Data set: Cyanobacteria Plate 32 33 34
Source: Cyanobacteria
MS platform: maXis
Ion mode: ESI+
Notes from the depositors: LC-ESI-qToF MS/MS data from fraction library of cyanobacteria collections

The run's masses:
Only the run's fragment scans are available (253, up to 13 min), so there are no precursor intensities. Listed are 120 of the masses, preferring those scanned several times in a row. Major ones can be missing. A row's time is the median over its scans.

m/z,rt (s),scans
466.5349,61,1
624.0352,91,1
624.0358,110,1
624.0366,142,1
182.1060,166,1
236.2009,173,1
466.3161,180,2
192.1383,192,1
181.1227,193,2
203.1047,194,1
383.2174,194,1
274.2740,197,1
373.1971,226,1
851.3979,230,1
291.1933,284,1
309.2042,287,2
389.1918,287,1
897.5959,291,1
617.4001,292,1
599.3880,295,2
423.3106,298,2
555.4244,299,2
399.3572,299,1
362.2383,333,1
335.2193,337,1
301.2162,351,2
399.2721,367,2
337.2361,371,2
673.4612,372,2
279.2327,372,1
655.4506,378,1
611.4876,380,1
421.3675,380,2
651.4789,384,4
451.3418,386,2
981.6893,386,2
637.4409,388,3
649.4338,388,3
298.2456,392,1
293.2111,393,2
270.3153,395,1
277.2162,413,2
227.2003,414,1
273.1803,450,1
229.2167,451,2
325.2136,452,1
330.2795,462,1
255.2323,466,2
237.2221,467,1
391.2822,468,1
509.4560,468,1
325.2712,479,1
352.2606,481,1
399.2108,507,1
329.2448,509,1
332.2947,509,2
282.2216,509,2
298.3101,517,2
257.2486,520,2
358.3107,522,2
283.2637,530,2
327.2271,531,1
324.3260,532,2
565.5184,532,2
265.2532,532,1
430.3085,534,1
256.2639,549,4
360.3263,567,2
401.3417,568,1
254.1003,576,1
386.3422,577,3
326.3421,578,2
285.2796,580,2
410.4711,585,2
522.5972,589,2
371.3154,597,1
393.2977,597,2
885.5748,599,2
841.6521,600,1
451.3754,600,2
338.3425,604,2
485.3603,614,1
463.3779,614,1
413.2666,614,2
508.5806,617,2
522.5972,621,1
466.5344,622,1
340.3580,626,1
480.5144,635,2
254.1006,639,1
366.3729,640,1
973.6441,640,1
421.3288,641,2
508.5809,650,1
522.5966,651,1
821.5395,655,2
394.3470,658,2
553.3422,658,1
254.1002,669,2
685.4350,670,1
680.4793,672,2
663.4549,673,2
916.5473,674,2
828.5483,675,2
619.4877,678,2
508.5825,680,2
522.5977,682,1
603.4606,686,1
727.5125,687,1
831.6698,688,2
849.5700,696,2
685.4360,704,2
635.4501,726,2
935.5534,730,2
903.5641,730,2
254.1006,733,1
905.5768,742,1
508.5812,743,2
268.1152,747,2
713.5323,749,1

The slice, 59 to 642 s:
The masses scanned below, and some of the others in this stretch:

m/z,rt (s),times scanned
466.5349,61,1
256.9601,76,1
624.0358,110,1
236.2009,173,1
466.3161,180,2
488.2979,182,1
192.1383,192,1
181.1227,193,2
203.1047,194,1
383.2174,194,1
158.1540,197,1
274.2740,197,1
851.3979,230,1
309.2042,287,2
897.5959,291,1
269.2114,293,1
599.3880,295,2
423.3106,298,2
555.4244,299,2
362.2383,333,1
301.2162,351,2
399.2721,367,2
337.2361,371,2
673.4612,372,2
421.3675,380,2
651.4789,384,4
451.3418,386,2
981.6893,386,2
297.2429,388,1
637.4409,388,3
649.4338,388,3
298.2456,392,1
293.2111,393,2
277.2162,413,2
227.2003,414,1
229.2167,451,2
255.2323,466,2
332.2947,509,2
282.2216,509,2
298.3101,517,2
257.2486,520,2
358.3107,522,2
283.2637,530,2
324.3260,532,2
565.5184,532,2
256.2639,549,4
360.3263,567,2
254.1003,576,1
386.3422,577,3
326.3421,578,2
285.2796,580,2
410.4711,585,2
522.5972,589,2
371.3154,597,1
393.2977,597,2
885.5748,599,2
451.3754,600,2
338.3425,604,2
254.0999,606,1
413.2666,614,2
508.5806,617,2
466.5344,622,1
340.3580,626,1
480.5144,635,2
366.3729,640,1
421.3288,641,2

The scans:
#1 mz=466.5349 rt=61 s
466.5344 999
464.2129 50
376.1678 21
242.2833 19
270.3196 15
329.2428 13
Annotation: Composition C32H68N+; not identified further.

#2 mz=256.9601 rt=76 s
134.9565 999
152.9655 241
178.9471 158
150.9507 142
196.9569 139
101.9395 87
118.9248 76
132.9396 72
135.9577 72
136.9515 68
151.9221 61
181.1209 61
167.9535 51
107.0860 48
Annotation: Reads as inorganic or metal-containing ion.

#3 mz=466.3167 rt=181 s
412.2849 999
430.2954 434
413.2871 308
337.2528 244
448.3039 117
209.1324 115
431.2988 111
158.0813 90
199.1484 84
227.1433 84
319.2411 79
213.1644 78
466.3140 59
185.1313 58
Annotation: [M+H]+, C26H43NO6, CC(CCC(=O)NCC(=O)O)C1CCC2C3C(O)CC4CC(O)CCC4(C)C3CC(O)C12C, glycocholic acid [level 2]. (Steroids and steroid derivatives).
Annotated peaks:
466.3140 C26H44NO6+ precursor
448.3039 C26H42NO5+
430.2954 C26H40NO4+
412.2849 C26H38NO3+
337.2528 C24H33O+
319.2411 C24H31+
227.1433 C16H19O+
213.1644 C16H21+
209.1324 C16H17+
199.1484 C15H19+
185.1313 C14H17+
158.0813 C7H12NO3+ (piece *C(C)CCC(=O)NCC(=O)O)

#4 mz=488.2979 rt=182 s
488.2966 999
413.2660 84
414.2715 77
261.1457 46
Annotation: Appears at about the same time as scan 3, and the two masses fit one molecule, C26H43NO6, as [M+H]+ there and [M+Na]+ here. So this ion is probably C26H43NNaO6+.
Annotated peaks:
488.2966 C26H43NNaO6+ precursor
414.2715 C24H39NaO4+•
413.2660 C24H38NaO4+
261.1457 C14H22NaO3+
Candidates for C26H43NO6 [M+Na]+, with the chance of each:
CC(CCC(=O)NCC(=O)O)C1CCC2C3(O)CCC4CC(O)CCC4(C)C3CC(O)C12C (22%)
CC(CCC(=O)NCC(=O)O)C1CCC2C3CC(O)C4CC(O)CCC4(C)C3CC(O)C12C (8%)
glycocholic acid, CC(CCC(=O)NCC(=O)O)C1CCC2C3C(O)CC4CC(O)CCC4(C)C3CC(O)C12C (5%)
CC(CCC(=O)O)C1CCC2C3C(O)CC4CC(OC(=O)CN)CCC4(C)C3CC(O)C12C (4%)
not listed (61%)

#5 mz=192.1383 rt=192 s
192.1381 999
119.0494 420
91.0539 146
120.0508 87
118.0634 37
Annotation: Composition C12H18NO+; not identified further. Class: Benzene and substituted derivatives.
Annotated peaks:
192.1381 C12H18NO+ precursor
119.0494 C8H7O+
91.0539 C7H7+

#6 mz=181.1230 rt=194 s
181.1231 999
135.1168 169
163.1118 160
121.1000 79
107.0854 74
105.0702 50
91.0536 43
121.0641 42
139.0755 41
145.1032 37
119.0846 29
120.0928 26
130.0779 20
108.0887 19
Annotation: [M+H]+ of C11H16O2, probably Dihydroactinidiolide, CC1(C)CCCC2(C)OC(=O)C=C12. Class: Benzofurans.
Annotated peaks:
181.1231 C11H17O2+ precursor
163.1118 C11H15O+
139.0755 C8H11O2+
135.1168 C10H15+
130.0779 C10H10+•
121.0641 C8H9O+
120.0928 C9H12+•
119.0846 C9H11+
107.0854 C8H11+
105.0702 C8H9+
91.0536 C7H7+
Candidates for C11H16O2 [M+H]+, with the chance of each:
Dihydroactinidiolide, CC1(C)CCCC2(C)OC(=O)C=C12 (80%)
not listed (20%)

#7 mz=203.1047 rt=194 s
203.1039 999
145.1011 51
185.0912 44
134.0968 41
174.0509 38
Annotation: Elutes with scan 6, and the two masses fit one molecule, C11H16O2, as [M+H]+ there and [M+Na]+ here. That would make the ion C11H16NaO2+.

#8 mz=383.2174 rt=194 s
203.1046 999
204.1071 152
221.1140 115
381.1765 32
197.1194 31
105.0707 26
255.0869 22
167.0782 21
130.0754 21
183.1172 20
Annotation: Appears at about the same time as scan 6, and together they fit one molecule, C11H16O2, as [M+H]+ there and [2M+Na]+ here. So this ion is probably C22H32NaO4+.
Annotated peaks:
221.1140 C11H18NaO3+
203.1046 C11H16NaO2+

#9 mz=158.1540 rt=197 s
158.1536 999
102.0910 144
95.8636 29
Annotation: Likely formula C9H19NO ([M+H]+, ion C9H20NO+). This scan alone may not settle the call.
Annotated peaks:
158.1536 C9H20NO+ precursor
102.0910 C5H12NO+
Candidates for C9H19NO [M+H]+, with the chance of each:
N-(2-methylpropyl)pentanamide, CCCCC(=O)NCC(C)C (5%)
N,N-dibutylformamide, CCCCN(C=O)CCCC (3%)
3-methyl-N-(2-methylpropyl)butanamide, CC(C)CNC(=O)CC(C)C (3%)
not listed (89%)

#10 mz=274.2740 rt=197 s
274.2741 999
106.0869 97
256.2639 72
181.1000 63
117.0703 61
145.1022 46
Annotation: Composition C16H36NO2+; not identified further.
Annotated peaks:
274.2741 C16H36NO2+ precursor
256.2639 C16H34NO+
106.0869 C4H12NO2+

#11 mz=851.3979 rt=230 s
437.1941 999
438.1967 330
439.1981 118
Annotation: Ion formula probably C48H60NaO12+.

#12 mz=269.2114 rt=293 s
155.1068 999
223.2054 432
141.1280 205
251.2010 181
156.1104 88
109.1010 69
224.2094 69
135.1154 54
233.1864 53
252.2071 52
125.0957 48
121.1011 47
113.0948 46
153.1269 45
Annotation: Composition C16H29O3+; not identified further.
Annotated peaks:
251.2010 C16H27O2+
223.2054 C15H27O+
155.1068 C9H15O2+
153.1269 C10H17O+
141.1280 C9H17O+
125.0957 C8H13O+
121.1011 C9H13+
109.1010 C8H13+

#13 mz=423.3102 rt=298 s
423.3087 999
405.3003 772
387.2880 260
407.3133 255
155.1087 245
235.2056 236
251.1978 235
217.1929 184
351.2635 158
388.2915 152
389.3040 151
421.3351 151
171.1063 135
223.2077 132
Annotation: Composition C25H43O5+; not identified further.

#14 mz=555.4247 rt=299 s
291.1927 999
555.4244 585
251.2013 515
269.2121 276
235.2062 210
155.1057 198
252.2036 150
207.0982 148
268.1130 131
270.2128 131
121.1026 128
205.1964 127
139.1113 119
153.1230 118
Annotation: No formula scored well. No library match.

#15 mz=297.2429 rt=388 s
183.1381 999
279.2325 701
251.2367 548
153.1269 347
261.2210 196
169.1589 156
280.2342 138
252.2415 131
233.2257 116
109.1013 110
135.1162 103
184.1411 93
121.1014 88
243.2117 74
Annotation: Composition C18H33O3+; not identified further.
Annotated peaks:
279.2325 C18H31O2+
261.2210 C18H29O+
251.2367 C17H31O+
243.2117 C18H27+
233.2257 C17H29+
183.1381 C11H19O2+
169.1589 C11H21O+
153.1269 C10H17O+
135.1162 C10H15+
121.1014 C9H13+
109.1013 C8H13+

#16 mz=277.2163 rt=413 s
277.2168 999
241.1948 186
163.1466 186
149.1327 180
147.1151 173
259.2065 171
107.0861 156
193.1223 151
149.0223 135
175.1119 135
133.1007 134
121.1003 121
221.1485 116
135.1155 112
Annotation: Composition C18H29O2+; not identified further. Class: Fatty Acyls.
Annotated peaks:
277.2168 C18H29O2+ precursor
259.2065 C18H27O+
241.1948 C18H25+
193.1223 C12H17O2+
175.1119 C12H15O+
149.1327 C11H17+
133.1007 C10H13+
121.1003 C9H13+
107.0861 C8H11+

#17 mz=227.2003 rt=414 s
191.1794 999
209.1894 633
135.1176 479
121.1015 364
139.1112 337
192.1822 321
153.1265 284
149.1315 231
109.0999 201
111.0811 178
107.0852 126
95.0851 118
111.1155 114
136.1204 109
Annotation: Tentatively delta-Tetradecalactone, CCCCCCCCCC1CCCC(=O)O1 or a related isomer (C14H26O2, [M+H]+).
Annotated peaks:
209.1894 C14H25O+
191.1794 C14H23+
153.1265 C10H17O+
149.1315 C11H17+
139.1112 C9H15O+
121.1015 C9H13+
111.0811 C7H11O+
107.0852 C8H11+
95.0851 C7H11+
Candidates for C14H26O2 [M+H]+, with the chance of each:
delta-Tetradecalactone, CCCCCCCCCC1CCCC(=O)O1 (36%)
gamma-Tetradecalactone, CCCCCCCCCCC1CCC(=O)O1 (7%)
8-heptyloxocan-2-one, CCCCCCCC1CCCCCC(=O)O1 (4%)
not listed (53%)

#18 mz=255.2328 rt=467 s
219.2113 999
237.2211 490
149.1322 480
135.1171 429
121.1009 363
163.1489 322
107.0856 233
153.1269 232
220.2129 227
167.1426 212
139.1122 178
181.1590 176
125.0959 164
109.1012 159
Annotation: Composition C16H31O2+; not identified further.
Annotated peaks:
237.2211 C16H29O+
219.2113 C16H27+
181.1590 C12H21O+
167.1426 C11H19O+
153.1269 C10H17O+
139.1122 C9H15O+
135.1171 C10H15+
125.0959 C8H13O+
121.1009 C9H13+
109.1012 C8H13+
107.0856 C8H11+

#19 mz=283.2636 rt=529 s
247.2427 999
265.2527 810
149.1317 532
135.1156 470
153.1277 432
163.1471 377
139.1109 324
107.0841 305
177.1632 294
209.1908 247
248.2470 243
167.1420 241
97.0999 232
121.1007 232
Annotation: Composition C18H35O2+; not identified further.
Annotated peaks:
265.2527 C18H33O+
247.2427 C18H31+
209.1908 C14H25O+
167.1420 C11H19O+
153.1277 C10H17O+
149.1317 C11H17+
139.1109 C9H15O+
135.1156 C10H15+
121.1007 C9H13+

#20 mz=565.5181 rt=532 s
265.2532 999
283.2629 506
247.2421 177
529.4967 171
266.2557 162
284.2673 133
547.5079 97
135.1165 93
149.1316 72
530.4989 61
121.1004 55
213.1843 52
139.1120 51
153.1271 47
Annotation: Composition C36H69O4+; not identified further. Class: Fatty Acyls.
Annotated peaks:
547.5079 C36H67O3+
529.4967 C36H65O2+
283.2629 C18H35O2+
265.2532 C18H33O+
247.2421 C18H31+
213.1843 C13H25O2+
153.1271 C10H17O+
149.1316 C11H17+
139.1120 C9H15O+
135.1165 C10H15+
121.1004 C9H13+

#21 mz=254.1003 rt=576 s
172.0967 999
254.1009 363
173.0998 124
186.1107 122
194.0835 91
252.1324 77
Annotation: Likely formula C10H17NO5 ([M+Na]+, ion C10H17NNaO5+). Class: Carboxylic acids and derivatives.
Annotated peaks:
254.1009 C10H17NNaO5+ precursor
172.0967 C8H14NO3+
Candidates for C10H17NO5 [M+Na]+, with the chance of each:
2-[acetyl(2-acetyloxyethyl)amino]ethyl acetate, CC(=O)OCCN(CCOC(C)=O)C(C)=O (42%)
(2-acetamido-3-acetyloxybutyl) acetate, CC(=O)NC(COC(C)=O)C(C)OC(C)=O (4%)
CC(=O)OCC(COC(C)=O)N(C)C(C)=O (in silico) (3%)
not listed (51%)

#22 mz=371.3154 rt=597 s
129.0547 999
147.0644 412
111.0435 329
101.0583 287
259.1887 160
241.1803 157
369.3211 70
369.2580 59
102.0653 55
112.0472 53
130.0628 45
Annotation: [M+H]+ of C22H42O4. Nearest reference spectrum Di(2-ethylhexyl) adipate, CCCCC(CC)COC(=O)CCCCC(=O)OCC(CC)CCCC; the fit is partial, so an isomer is as likely. (Lipids and lipid-like molecules > Fatty Acyls).
Annotated peaks:
259.1887 C14H27O4+
241.1803 C14H25O3+
147.0644 C6H11O4+
129.0547 C6H9O3+
111.0435 C6H7O2+

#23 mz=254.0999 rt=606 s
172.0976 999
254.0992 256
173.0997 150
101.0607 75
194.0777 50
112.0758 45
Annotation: Likely formula C10H17NO5 ([M+Na]+, ion C10H17NNaO5+). Class: Carboxylic acids and derivatives.
Annotated peaks:
254.0992 C10H17NNaO5+ precursor
194.0777 C8H13NNaO3+
172.0976 C8H14NO3+
112.0758 C6H10NO+
101.0607 C5H9O2+
Candidates for C10H17NO5 [M+Na]+, with the chance of each:
2-[acetyl(2-acetyloxyethyl)amino]ethyl acetate, CC(=O)OCCN(CCOC(C)=O)C(C)=O (42%)
(2-acetamido-3-acetyloxybutyl) acetate, CC(=O)NC(COC(C)=O)C(C)OC(C)=O (4%)
CC(=O)OCC(COC(C)=O)N(C)C(C)=O (in silico) (3%)
not listed (51%)

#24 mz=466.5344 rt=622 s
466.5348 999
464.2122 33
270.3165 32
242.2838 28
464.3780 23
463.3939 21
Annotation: Composition C32H68N+; not identified further.

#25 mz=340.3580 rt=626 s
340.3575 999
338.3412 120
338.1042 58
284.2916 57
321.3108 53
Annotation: Composition C22H46NO+; not identified further.

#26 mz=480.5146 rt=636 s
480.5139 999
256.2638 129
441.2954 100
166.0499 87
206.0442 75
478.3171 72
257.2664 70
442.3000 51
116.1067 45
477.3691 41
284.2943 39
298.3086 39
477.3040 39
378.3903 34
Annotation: Ion formula probably C32H66NO+.

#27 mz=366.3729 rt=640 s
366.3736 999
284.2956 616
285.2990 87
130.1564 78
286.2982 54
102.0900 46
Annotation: Likely formula C24H47NO ([M+H]+, ion C24H48NO+). Class: Fatty Acyls. This scan alone may not settle the call.
Annotated peaks:
366.3736 C24H48NO+ precursor
284.2956 C18H38NO+
Candidates for C24H47NO [M+H]+, with the chance of each:
CCCCCCC=CCCCCCCCC(=O)NCCCCCCCC (in silico) (8%)
CCCCCCC=CCCCCCCCC(=O)N(CCCC)CCCC (in silico) (6%)
not listed (86%)

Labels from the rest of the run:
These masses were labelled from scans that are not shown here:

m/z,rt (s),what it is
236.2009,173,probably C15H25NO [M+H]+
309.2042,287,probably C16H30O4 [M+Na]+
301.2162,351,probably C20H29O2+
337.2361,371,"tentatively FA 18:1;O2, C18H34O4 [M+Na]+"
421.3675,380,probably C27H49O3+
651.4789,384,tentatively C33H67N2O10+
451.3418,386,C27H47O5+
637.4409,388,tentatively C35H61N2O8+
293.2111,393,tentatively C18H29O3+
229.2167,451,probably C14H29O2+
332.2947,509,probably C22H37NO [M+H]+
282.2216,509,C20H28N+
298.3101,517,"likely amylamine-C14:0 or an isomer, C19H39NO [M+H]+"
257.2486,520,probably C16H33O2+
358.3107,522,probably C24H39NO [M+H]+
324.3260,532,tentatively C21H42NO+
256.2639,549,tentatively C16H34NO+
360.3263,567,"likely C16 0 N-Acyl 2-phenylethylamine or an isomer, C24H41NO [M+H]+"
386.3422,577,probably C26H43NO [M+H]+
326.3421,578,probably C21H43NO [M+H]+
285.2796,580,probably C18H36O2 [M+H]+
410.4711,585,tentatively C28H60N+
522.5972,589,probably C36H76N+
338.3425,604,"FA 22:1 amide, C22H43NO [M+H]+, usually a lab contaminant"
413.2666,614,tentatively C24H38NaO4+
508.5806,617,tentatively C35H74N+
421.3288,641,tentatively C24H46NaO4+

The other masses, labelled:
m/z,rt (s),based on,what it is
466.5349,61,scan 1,probably C32H68N+
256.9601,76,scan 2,probably an inorganic or metal-containing ion
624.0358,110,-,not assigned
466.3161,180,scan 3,"putatively glycocholic acid, C26H43NO6 [M+H]+"
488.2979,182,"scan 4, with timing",probably [M+Na]+ of the molecule that gives 466.3161 (putatively glycocholic acid)
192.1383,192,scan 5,C12H18NO+
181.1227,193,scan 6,"likely Dihydroactinidiolide, C11H16O2 [M+H]+"
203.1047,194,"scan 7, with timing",probably [M+Na]+ of the molecule that gives 181.1227 (likely Dihydroactinidiolide)
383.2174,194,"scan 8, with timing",probably [2M+Na]+ of the molecule that gives 181.1227 (likely Dihydroactinidiolide)
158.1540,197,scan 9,probably C9H19NO [M+H]+
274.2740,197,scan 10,C16H36NO2+
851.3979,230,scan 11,tentatively C48H60NaO12+
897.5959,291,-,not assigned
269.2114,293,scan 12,C16H29O3+
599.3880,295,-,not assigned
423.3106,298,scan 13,probably C25H43O5+
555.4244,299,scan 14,not assigned
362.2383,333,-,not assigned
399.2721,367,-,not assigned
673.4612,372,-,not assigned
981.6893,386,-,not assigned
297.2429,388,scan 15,C18H33O3+
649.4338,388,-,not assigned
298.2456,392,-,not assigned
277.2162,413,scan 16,C18H29O2+
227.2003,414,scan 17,"tentatively delta-Tetradecalactone or an isomer, C14H26O2 [M+H]+"
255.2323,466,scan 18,C16H31O2+
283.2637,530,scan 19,C18H35O2+
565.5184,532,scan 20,C36H69O4+
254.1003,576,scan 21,probably C10H17NO5 [M+Na]+
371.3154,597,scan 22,"tentatively Di(2-ethylhexyl) adipate or an isomer, C22H42O4 [M+H]+, usually a lab contaminant"
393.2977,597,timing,"probably [M+Na]+ of the molecule that gives 371.3154 (tentatively Di(2-ethylhexyl) adipate or an isomer), usually a lab contaminant"
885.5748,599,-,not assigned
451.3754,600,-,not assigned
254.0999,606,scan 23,probably C10H17NO5 [M+Na]+
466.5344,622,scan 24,probably C32H68N+
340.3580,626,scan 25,probably C22H46NO+
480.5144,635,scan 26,tentatively C32H66NO+
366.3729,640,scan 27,probably C24H47NO [M+H]+

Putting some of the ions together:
- At 180 s, 2 masses probably come from one molecule, putatively glycocholic acid (C26H43NO6): 466.3161 [M+H]+ and 488.2979 [M+Na]+.
- At 193 s, 3 masses probably come from one molecule, likely Dihydroactinidiolide (C11H16O2): 181.1227 [M+H]+, 203.1047 [M+Na]+ and 383.2174 [2M+Na]+.
- At 597 s, 2 masses probably come from one molecule, tentatively Di(2-ethylhexyl) adipate or an isomer (C22H42O4), usually a lab contaminant: 371.3154 [M+H]+ and 393.2977 [M+Na]+.